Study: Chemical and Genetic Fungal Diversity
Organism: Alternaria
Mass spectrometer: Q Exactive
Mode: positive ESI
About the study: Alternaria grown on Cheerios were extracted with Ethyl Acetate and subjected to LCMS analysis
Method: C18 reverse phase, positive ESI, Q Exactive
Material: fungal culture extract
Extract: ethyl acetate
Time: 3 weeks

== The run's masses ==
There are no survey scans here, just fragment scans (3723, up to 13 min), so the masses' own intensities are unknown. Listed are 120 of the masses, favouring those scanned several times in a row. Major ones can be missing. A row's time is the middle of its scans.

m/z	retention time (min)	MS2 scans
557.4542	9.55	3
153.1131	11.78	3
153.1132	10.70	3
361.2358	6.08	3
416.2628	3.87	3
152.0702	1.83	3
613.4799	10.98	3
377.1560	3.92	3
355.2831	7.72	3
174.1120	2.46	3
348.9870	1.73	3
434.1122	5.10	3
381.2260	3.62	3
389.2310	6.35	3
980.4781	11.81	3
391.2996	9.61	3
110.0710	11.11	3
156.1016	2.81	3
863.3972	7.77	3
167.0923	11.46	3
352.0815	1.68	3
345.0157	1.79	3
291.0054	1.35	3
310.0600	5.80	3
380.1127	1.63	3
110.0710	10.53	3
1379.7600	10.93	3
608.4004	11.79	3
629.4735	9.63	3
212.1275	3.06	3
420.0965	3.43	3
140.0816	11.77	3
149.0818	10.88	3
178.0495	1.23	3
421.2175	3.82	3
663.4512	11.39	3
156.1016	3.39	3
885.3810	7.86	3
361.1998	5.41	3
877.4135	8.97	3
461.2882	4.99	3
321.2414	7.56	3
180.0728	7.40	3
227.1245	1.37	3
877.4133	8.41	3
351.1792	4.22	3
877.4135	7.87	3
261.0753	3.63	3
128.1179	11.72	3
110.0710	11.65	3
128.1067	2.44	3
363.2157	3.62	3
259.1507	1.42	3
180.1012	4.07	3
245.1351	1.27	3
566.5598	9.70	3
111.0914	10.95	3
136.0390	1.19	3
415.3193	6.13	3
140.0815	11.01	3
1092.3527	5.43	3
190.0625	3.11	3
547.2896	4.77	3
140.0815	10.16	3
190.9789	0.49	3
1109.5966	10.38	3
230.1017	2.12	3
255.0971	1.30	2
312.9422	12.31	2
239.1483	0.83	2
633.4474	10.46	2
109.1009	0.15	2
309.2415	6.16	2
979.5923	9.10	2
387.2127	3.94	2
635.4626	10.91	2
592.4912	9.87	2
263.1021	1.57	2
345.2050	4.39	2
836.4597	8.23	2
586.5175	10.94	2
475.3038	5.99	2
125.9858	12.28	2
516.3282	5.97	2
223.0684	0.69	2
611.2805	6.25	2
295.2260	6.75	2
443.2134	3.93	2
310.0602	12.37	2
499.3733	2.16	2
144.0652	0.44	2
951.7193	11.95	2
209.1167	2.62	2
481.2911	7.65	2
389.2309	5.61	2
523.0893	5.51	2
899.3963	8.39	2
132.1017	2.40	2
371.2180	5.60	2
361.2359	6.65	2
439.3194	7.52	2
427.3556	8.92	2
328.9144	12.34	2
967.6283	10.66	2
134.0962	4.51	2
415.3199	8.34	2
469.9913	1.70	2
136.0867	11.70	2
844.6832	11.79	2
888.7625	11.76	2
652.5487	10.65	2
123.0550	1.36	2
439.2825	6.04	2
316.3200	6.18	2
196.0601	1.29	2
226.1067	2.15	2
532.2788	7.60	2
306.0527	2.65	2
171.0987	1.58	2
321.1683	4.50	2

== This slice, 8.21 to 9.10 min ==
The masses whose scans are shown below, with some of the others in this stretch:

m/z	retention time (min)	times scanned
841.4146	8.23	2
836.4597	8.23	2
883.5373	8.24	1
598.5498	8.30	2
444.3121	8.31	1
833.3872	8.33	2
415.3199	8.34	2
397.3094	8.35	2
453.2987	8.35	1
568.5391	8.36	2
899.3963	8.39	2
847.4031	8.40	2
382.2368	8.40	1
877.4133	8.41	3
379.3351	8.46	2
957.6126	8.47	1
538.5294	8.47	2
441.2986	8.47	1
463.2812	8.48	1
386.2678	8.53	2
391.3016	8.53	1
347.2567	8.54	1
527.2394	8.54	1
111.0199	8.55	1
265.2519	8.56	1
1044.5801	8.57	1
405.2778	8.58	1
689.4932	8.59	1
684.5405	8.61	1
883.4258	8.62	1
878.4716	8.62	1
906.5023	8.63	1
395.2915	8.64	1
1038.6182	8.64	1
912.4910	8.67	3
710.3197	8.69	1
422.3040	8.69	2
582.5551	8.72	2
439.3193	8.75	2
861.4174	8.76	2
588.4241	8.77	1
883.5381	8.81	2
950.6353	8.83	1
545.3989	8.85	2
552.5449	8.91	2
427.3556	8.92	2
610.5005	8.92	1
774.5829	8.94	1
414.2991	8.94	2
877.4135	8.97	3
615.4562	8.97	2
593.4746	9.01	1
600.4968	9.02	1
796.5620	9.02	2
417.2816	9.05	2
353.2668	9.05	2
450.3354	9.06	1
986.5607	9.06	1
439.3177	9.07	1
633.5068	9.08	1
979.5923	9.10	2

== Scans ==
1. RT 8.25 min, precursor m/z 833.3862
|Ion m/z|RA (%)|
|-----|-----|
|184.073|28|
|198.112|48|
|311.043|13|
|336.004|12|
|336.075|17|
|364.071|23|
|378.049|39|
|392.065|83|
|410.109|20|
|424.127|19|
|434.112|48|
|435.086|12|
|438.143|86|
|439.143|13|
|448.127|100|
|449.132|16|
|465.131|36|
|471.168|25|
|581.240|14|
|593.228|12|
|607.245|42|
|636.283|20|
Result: Unassigned.

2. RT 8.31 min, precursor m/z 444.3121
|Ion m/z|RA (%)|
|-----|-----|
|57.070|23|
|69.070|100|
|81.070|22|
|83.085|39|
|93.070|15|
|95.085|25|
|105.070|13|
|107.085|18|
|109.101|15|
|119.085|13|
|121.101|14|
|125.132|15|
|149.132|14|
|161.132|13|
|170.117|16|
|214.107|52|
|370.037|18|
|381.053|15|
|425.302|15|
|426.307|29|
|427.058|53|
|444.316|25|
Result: By mass alone: 170.117 C9H16NO2+, 161.132 C12H17+, 149.132 C11H17+, 125.132 C9H17+, 121.101 C9H13+, 119.085 C9H11+, 109.101 C8H13+, 107.085 C8H11+, 105.070 C8H9+, 95.085 C7H11+, 93.070 C7H9+, 83.085 C6H11+, 81.070 C6H9+, 69.070 C5H9+, 57.070 C4H9+.

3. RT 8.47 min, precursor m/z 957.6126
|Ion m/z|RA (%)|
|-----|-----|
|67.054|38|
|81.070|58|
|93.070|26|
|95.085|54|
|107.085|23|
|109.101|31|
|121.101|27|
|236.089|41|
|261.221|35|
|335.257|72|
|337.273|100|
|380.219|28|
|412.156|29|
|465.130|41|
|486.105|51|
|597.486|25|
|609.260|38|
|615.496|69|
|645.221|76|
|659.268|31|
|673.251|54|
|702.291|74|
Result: By mass alone: 121.101 C9H13+, 109.101 C8H13+, 107.085 C8H11+, 95.085 C7H11+, 93.070 C7H9+, 81.070 C6H9+, 67.054 C5H7+.

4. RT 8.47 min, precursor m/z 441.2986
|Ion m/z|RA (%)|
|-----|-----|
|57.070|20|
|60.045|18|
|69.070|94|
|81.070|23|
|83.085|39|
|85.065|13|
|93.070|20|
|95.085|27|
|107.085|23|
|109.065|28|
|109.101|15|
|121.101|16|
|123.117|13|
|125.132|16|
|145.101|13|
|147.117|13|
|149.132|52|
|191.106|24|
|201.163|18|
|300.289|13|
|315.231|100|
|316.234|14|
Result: Likely formula C28H40O4 ([M+H]+, ion C28H41O4+). (p = 0.86).
Peak formulas, by exact mass: 57.070 C4H9+ | 69.070 C5H9+ | 81.070 C6H9+ | 83.085 C6H11+ | 85.065 C5H9O+ | 93.070 C7H9+ | 95.085 C7H11+ | 107.085 C8H11+ | 109.065 C7H9O+ | 109.101 C8H13+ | 121.101 C9H13+ | 123.117 C9H15+ | 125.132 C9H17+ | 145.101 C11H13+ | 147.117 C11H15+ | 149.132 C11H17+ | 191.106 C12H15O2+ | 201.163 C15H21+ | 315.231 C21H31O2+
Possible structures for C28H40O4 [M+H]+ (probability): Jiangxienone, CC(C)C(C)C=CC(C)C1CCC2C(=CC(=O)OC3(C)CCC=CC3=O)C(=O)CCC21C: 17% | something else: 83%

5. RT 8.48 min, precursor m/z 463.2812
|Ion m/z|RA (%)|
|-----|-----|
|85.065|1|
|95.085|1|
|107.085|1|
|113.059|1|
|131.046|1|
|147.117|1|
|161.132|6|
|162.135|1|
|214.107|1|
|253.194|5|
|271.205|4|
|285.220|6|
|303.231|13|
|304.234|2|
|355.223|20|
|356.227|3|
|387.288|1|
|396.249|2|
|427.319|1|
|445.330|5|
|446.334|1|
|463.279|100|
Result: Elutes with scan 4, and the two masses fit one molecule, C28H40O4, as [M+H]+ there and [M+Na]+ here. The ion is then C28H40NaO4+.
Peak formulas, by exact mass: 85.065 C5H9O+ | 95.085 C7H11+ | 113.059 C6H9O2+ | 131.046 C7H8NaO+ | 147.117 C11H15+ | 161.132 C12H17+ | 253.194 C19H25+ | 271.205 C19H27O+ | 285.220 C20H29O+ | 303.231 C20H31O2+ | 355.223 C21H32NaO3+ | 387.288 C25H39O3+ loss of C3HNaO | 463.279 precursor
Possible structures for C28H40O4 [M+Na]+ (probability): Jiangxienone, CC(C)C(C)C=CC(C)C1CCC2C(=CC(=O)OC3(C)CCC=CC3=O)C(=O)CCC21C: 43% | something else: 57%

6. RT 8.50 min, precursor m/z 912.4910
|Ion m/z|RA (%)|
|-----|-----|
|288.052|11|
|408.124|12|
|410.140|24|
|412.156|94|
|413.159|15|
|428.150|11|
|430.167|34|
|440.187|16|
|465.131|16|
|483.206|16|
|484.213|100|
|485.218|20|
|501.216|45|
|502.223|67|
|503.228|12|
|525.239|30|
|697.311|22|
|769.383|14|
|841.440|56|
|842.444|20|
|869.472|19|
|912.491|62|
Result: Unassigned.

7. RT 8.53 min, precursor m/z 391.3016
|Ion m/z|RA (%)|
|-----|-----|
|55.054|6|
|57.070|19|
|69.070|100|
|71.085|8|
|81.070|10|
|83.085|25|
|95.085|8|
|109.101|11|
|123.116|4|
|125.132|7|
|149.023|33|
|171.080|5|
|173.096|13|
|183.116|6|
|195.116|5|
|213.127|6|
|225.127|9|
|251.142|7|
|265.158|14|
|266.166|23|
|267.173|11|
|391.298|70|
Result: By mass alone: 125.132 C9H17+, 109.101 C8H13+, 95.085 C7H11+, 83.085 C6H11+, 81.070 C6H9+, 71.085 C5H11+, 69.070 C5H9+, 57.070 C4H9+, 55.054 C4H7+.

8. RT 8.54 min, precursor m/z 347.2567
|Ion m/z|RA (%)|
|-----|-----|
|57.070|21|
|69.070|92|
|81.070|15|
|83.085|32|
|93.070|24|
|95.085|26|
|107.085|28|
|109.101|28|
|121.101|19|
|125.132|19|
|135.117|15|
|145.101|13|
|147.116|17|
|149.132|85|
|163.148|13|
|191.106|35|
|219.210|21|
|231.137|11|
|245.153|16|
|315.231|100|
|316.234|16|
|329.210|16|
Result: Likely formula C22H34O3 ([M+H]+, ion C22H35O3+). (p = 0.82).
Peak formulas, by exact mass: 57.070 C4H9+ | 69.070 C5H9+ | 81.070 C6H9+ | 83.085 C6H11+ | 93.070 C7H9+ | 95.085 C7H11+ | 107.085 C8H11+ | 109.101 C8H13+ | 121.101 C9H13+ | 125.132 C9H17+ | 135.117 C10H15+ | 145.101 C11H13+ | 147.116 C11H15+ | 149.132 C11H17+ | 163.148 C12H19+ | 191.106 C12H15O2+ | 219.210 C16H27+ | 231.137 C15H19O2+ | 245.153 C16H21O2+ | 315.231 C21H31O2+ loss of CH4O
Possible structures for C22H34O3 [M+H]+ (probability): Volemolide, COC12CCC3(C)C(CCC3C(C)C=CC(C)C(C)C)C1=CC(=O)O2: 43% | COC(=O)C1=CC(=O)CCC2(C)C1CCC2C(C)C=CC(C)C(C)C: 6% | Demethylincisterol A5, CC(=CC(C)C1CCC2C3=CC(=O)OC3(O)CCC21C)C(C)C(C)C: 4% | something else: 47%

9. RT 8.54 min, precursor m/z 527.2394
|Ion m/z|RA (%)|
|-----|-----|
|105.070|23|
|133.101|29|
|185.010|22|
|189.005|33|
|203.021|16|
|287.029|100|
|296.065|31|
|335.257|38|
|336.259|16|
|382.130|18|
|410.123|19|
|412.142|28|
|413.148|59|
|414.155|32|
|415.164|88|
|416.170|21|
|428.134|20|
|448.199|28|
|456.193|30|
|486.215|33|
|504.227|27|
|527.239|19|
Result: By mass alone: 133.101 C10H13+, 105.070 C8H9+.

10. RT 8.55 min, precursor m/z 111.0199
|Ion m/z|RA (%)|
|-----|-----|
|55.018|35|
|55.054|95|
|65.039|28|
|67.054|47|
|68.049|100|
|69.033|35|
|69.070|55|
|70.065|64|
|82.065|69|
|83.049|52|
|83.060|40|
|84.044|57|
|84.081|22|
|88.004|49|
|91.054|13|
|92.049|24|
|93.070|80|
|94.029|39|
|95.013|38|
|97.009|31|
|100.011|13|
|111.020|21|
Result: By mass alone: 55.018 C3H3O+.

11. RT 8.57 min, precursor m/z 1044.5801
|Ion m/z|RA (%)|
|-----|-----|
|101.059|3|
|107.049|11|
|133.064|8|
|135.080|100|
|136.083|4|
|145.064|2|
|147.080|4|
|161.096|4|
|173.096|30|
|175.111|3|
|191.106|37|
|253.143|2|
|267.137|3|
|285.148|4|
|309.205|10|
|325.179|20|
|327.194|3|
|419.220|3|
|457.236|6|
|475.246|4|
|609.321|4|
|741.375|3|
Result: Likely formula C63H78O12 ([M+NH4]+, ion C63H82NO12+). (p = 0.77).
Peak formulas, by exact mass: 107.049 C7H7O+ | 133.064 C9H9O+ | 135.080 C9H11O+ | 147.080 C10H11O+ | 173.096 C12H13O+ | 191.106 C12H15O2+ | 309.205 C18H29O4+ | 325.179 C21H25O3+ | 457.236 C30H33O4+

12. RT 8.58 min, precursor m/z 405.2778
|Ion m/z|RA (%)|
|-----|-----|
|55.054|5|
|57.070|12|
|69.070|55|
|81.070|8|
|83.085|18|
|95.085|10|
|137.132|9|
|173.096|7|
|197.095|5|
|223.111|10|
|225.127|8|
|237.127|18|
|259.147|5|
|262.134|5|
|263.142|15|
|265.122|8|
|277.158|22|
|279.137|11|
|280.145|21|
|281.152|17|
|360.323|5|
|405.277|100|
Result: Tentative composition C28H37O2+. (p = 0.55).
Peak formulas, by exact mass: 55.054 C4H7+ | 57.070 C4H9+ | 69.070 C5H9+ | 81.070 C6H9+ | 83.085 C6H11+ | 95.085 C7H11+ | 137.132 C10H17+ | 173.096 C12H13O+ | 197.095 C14H13O+ | 223.111 C16H15O+ | 225.127 C16H17O+ | 237.127 C17H17O+ | 259.147 C20H19+ | 263.142 C19H19O+ | 265.122 C18H17O2+ | 277.158 C20H21O+ | 279.137 C19H19O2+ | 280.145 C19H20O2+• | 281.152 C19H21O2+ | 405.277 precursor

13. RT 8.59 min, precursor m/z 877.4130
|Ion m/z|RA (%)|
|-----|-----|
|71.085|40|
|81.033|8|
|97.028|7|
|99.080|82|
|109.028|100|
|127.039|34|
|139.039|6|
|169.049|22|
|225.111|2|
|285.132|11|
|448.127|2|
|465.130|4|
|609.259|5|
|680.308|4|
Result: By mass alone: 139.039 C7H7O3+, 127.039 C6H7O3+, 109.028 C6H5O2+, 99.080 C6H11O+, 97.028 C5H5O2+, 81.033 C5H5O+, 71.085 C5H11+.

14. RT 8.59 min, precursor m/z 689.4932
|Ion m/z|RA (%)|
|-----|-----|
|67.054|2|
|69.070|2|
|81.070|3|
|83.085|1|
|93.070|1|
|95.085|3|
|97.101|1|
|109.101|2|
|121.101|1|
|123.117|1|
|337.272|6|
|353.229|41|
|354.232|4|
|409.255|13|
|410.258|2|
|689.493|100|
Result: Tentative composition C39H70NaO8+. Another ion of the same compound would help confirm this. (p = 0.69).
Peak formulas, by exact mass: 67.054 C5H7+ | 69.070 C5H9+ | 81.070 C6H9+ | 95.085 C7H11+ | 109.101 C8H13+ | 337.272 C21H37O3+ | 353.229 C18H34NaO5+ | 409.255 C21H38NaO6+ | 689.493 precursor

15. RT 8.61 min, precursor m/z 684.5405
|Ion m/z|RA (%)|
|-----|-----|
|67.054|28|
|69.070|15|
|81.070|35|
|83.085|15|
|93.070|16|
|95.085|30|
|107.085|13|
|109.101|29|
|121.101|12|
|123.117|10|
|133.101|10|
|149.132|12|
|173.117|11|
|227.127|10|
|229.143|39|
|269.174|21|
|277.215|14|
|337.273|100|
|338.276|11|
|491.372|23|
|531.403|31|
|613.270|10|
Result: Tentative composition C39H74NO8+. This scan alone may not settle the call. (p = 0.75).
Peak formulas, by exact mass: 67.054 C5H7+ | 69.070 C5H9+ | 81.070 C6H9+ | 83.085 C6H11+ | 93.070 C7H9+ | 95.085 C7H11+ | 107.085 C8H11+ | 109.101 C8H13+ | 121.101 C9H13+ | 123.117 C9H15+ | 133.101 C10H13+ | 149.132 C11H17+ | 173.117 C9H17O3+ | 227.127 C12H19O4+ | 229.143 C12H21O4+ | 269.174 C15H25O4+ | 277.215 C18H29O2+ | 337.273 C21H37O3+

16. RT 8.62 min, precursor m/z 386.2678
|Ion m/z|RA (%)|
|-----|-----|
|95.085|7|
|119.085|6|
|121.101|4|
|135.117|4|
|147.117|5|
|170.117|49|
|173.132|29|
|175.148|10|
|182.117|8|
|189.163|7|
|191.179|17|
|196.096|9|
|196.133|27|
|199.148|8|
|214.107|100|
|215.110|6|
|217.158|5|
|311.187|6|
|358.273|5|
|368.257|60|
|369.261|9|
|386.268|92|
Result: Likely formula C24H35NO3 ([M+H]+, ion C24H36NO3+). (p = 0.92).
Peak formulas, by exact mass: 95.085 C7H11+ | 119.085 C9H11+ | 121.101 C9H13+ | 135.117 C10H15+ | 147.117 C11H15+ | 170.117 C9H16NO2+ | 173.132 C13H17+ | 175.148 C13H19+ | 182.117 C10H16NO2+ | 189.163 C14H21+ | 191.179 C14H23+ | 196.096 C10H14NO3+ | 196.133 C11H18NO2+ | 199.148 C15H19+ | 217.158 C15H21O+ | 358.273 C23H36NO2+ loss of CO | 368.257 C24H34NO2+ loss of H2O | 386.268 precursor

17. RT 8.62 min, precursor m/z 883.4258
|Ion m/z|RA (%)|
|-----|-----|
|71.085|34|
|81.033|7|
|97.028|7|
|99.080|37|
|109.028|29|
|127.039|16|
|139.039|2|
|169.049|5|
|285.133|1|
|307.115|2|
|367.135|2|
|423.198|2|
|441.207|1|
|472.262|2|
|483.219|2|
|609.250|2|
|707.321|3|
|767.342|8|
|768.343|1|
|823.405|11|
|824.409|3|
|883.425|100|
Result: Likely formula C42H68O18 ([M+Na]+, ion C42H68NaO18+). (p = 0.79).
Peak formulas, by exact mass: 71.085 C5H11+ | 81.033 C5H5O+ | 97.028 C5H5O2+ | 99.080 C6H11O+ | 109.028 C6H5O2+ | 127.039 C6H7O3+ | 139.039 C7H7O3+ | 169.049 C8H9O4+ | 307.115 C14H20NaO6+ | 367.135 C16H24NaO8+ | 423.198 C20H32NaO8+ | 483.219 C22H36NaO10+ | 609.250 C28H42NaO13+ | 707.321 C34H52NaO14+ | 767.342 C36H56NaO16+ | 823.405 C40H64NaO16+ loss of C2H4O2 | 883.425 precursor

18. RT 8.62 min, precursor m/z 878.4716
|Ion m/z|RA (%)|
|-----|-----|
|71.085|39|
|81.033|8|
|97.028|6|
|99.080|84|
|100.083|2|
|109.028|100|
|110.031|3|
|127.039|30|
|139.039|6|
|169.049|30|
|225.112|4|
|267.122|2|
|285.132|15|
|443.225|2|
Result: Appears at about the same time as scan 17, and together they fit one molecule, C42H68O18, as [M+Na]+ there and [M+NH4]+ here. The ion is then C42H72NO18+.
Peak formulas, by exact mass: 71.085 C5H11+ | 81.033 C5H5O+ | 97.028 C5H5O2+ | 99.080 C6H11O+ | 109.028 C6H5O2+ | 127.039 C6H7O3+ | 139.039 C7H7O3+ | 169.049 C8H9O4+ | 285.132 C14H21O6+

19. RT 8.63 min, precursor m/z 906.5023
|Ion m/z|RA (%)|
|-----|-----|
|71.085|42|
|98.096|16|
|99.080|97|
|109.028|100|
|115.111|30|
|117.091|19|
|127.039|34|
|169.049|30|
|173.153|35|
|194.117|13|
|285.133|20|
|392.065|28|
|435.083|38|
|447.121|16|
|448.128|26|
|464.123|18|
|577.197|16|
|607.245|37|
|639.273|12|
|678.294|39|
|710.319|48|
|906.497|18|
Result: Tentative composition C44H76NO18+. (p = 0.78).
Peak formulas, by exact mass: 71.085 C5H11+ | 99.080 C6H11O+ | 109.028 C6H5O2+ | 115.111 C7H15O+ | 117.091 C6H13O2+ | 127.039 C6H7O3+ | 169.049 C8H9O4+ | 173.153 C10H21O2+ | 194.117 C11H16NO2+ | 285.133 C14H21O6+ | 392.065 C10H18NO15+ | 447.121 C29H19O5+ | 448.128 C14H26NO15+ | 464.123 C14H26NO16+ | 577.197 C21H37O18+ | 607.245 C26H41NO15+• | 639.273 C27H45NO16+• | 678.294 C30H48NO16+ | 710.319 C31H52NO17+ | 906.497 precursor

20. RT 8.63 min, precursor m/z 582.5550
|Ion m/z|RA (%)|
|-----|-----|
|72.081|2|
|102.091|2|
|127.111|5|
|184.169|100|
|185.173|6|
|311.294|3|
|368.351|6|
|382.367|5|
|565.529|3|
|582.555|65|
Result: Tentative composition C35H72N3O3+. This scan alone may not settle the call. (p = 0.71).
Peak formulas, by exact mass: 127.111 C8H15O+ | 184.169 C11H22NO+ | 368.351 C23H46NO2+ | 382.367 C24H48NO2+ | 582.555 precursor

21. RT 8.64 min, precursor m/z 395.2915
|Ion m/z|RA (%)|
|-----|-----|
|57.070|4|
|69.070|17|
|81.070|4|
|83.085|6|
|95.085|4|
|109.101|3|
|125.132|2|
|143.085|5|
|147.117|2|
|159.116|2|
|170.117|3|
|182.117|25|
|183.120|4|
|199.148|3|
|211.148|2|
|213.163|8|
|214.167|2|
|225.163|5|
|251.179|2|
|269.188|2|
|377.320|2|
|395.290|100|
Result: Likely formula C25H40O2 ([M+Na]+, ion C25H40NaO2+). Another ion of the same compound would help confirm this. (p = 0.70).
Peak formulas, by exact mass: 57.070 C4H9+ | 69.070 C5H9+ | 81.070 C6H9+ | 83.085 C6H11+ | 95.085 C7H11+ | 109.101 C8H13+ | 125.132 C9H17+ | 143.085 C11H11+ | 147.117 C11H15+ | 159.116 C12H15+ | 199.148 C15H19+ | 211.148 C16H19+ | 213.163 C16H21+ | 225.163 C17H21+ | 269.188 C19H25O+ | 395.290 precursor

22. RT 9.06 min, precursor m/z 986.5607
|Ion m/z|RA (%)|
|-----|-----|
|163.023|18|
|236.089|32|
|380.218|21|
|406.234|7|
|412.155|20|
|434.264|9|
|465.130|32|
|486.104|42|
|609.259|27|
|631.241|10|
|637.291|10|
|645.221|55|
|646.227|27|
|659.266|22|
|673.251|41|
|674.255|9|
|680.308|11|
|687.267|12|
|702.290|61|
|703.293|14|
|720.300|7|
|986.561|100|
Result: Not annotated.

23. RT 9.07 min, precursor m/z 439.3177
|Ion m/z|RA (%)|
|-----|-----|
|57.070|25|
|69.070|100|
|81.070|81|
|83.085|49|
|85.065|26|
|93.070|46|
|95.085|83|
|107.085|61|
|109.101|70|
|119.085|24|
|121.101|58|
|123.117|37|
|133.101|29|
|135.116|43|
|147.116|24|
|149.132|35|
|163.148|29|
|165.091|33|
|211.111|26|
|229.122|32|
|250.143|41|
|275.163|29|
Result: Tentative composition C29H43O3+. (p = 0.81).
Peak formulas, by exact mass: 57.070 C4H9+ | 69.070 C5H9+ | 81.070 C6H9+ | 83.085 C6H11+ | 85.065 C5H9O+ | 93.070 C7H9+ | 95.085 C7H11+ | 107.085 C8H11+ | 109.101 C8H13+ | 119.085 C9H11+ | 121.101 C9H13+ | 123.117 C9H15+ | 133.101 C10H13+ | 135.116 C10H15+ | 147.116 C11H15+ | 149.132 C11H17+ | 163.148 C12H19+ | 165.091 C10H13O2+ | 211.111 C15H15O+ | 229.122 C15H17O2+ | 275.163 C17H23O3+

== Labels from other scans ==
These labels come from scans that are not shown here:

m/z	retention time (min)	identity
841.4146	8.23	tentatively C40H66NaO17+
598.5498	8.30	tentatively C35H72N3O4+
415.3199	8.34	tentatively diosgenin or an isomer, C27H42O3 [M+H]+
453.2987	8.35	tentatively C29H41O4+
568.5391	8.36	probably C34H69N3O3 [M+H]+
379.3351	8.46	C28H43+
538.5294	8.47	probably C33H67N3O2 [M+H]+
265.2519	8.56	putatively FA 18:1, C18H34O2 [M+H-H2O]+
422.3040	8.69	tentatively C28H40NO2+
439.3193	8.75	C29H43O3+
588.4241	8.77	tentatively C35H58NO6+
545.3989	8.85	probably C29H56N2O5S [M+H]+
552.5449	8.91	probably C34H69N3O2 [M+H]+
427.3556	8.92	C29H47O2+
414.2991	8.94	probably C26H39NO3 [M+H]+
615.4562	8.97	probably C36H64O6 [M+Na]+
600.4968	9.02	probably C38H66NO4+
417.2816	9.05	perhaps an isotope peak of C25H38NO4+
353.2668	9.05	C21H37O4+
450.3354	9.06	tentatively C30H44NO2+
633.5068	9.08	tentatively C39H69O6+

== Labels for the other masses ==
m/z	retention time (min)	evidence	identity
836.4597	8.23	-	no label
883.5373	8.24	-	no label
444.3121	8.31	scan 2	no label
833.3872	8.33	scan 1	no label
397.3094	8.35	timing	probably [M+H-H2O]+ of the molecule that gives 415.3199 (tentatively diosgenin or an isomer)
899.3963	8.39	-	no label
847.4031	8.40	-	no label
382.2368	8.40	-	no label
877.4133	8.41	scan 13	no label
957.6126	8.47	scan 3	no label
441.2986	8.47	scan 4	probably C28H40O4 [M+H]+
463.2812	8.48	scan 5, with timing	probably [M+Na]+ of the molecule that gives 441.2986 (C28H40O4)
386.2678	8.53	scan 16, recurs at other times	probably C24H35NO3 [M+H]+ (perhaps background, or a peak's tail)
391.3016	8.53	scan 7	no label
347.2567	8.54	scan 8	probably C22H34O3 [M+H]+
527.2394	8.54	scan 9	no label
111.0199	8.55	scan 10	no label
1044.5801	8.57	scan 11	probably C63H78O12 [M+NH4]+
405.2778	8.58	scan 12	tentatively C28H37O2+
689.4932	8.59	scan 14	tentatively C39H70NaO8+
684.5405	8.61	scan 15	tentatively C39H74NO8+
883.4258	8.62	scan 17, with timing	probably [M+Na]+ of the molecule that gives 878.4716 (C42H68O18)
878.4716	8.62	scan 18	probably C42H68O18 [M+NH4]+
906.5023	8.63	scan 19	tentatively C44H76NO18+
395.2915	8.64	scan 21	probably C25H40O2 [M+Na]+
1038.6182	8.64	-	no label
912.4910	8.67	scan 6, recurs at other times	no label (perhaps background, or a peak's tail)
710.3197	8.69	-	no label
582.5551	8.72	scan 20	tentatively C35H72N3O3+
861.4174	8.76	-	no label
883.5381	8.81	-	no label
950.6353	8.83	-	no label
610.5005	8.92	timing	probably [M+NH4]+ of the molecule that gives 615.4562 (C36H64O6)
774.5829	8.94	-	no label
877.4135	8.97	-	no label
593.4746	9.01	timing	probably [M+H]+ of the molecule that gives 615.4562 (C36H64O6)
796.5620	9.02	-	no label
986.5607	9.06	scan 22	no label
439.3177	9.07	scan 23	tentatively C29H43O3+
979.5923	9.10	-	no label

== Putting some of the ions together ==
- At 8.34 min, 2 masses probably come from one molecule, tentatively diosgenin or an isomer (C27H42O3): 415.3199 [M+H]+ and 397.3094 [M+H-H2O]+.
- At 8.47 min, 2 masses probably come from one molecule, C28H40O4: 441.2986 [M+H]+ and 463.2812 [M+Na]+.
- At 8.62 min, 2 masses probably come from one molecule, C42H68O18: 878.4716 [M+NH4]+ and 883.4258 [M+Na]+.
- At 8.97 min, 3 masses probably come from one molecule, C36H64O6: 615.4562 [M+Na]+, 593.4746 [M+H]+ and 610.5005 [M+NH4]+.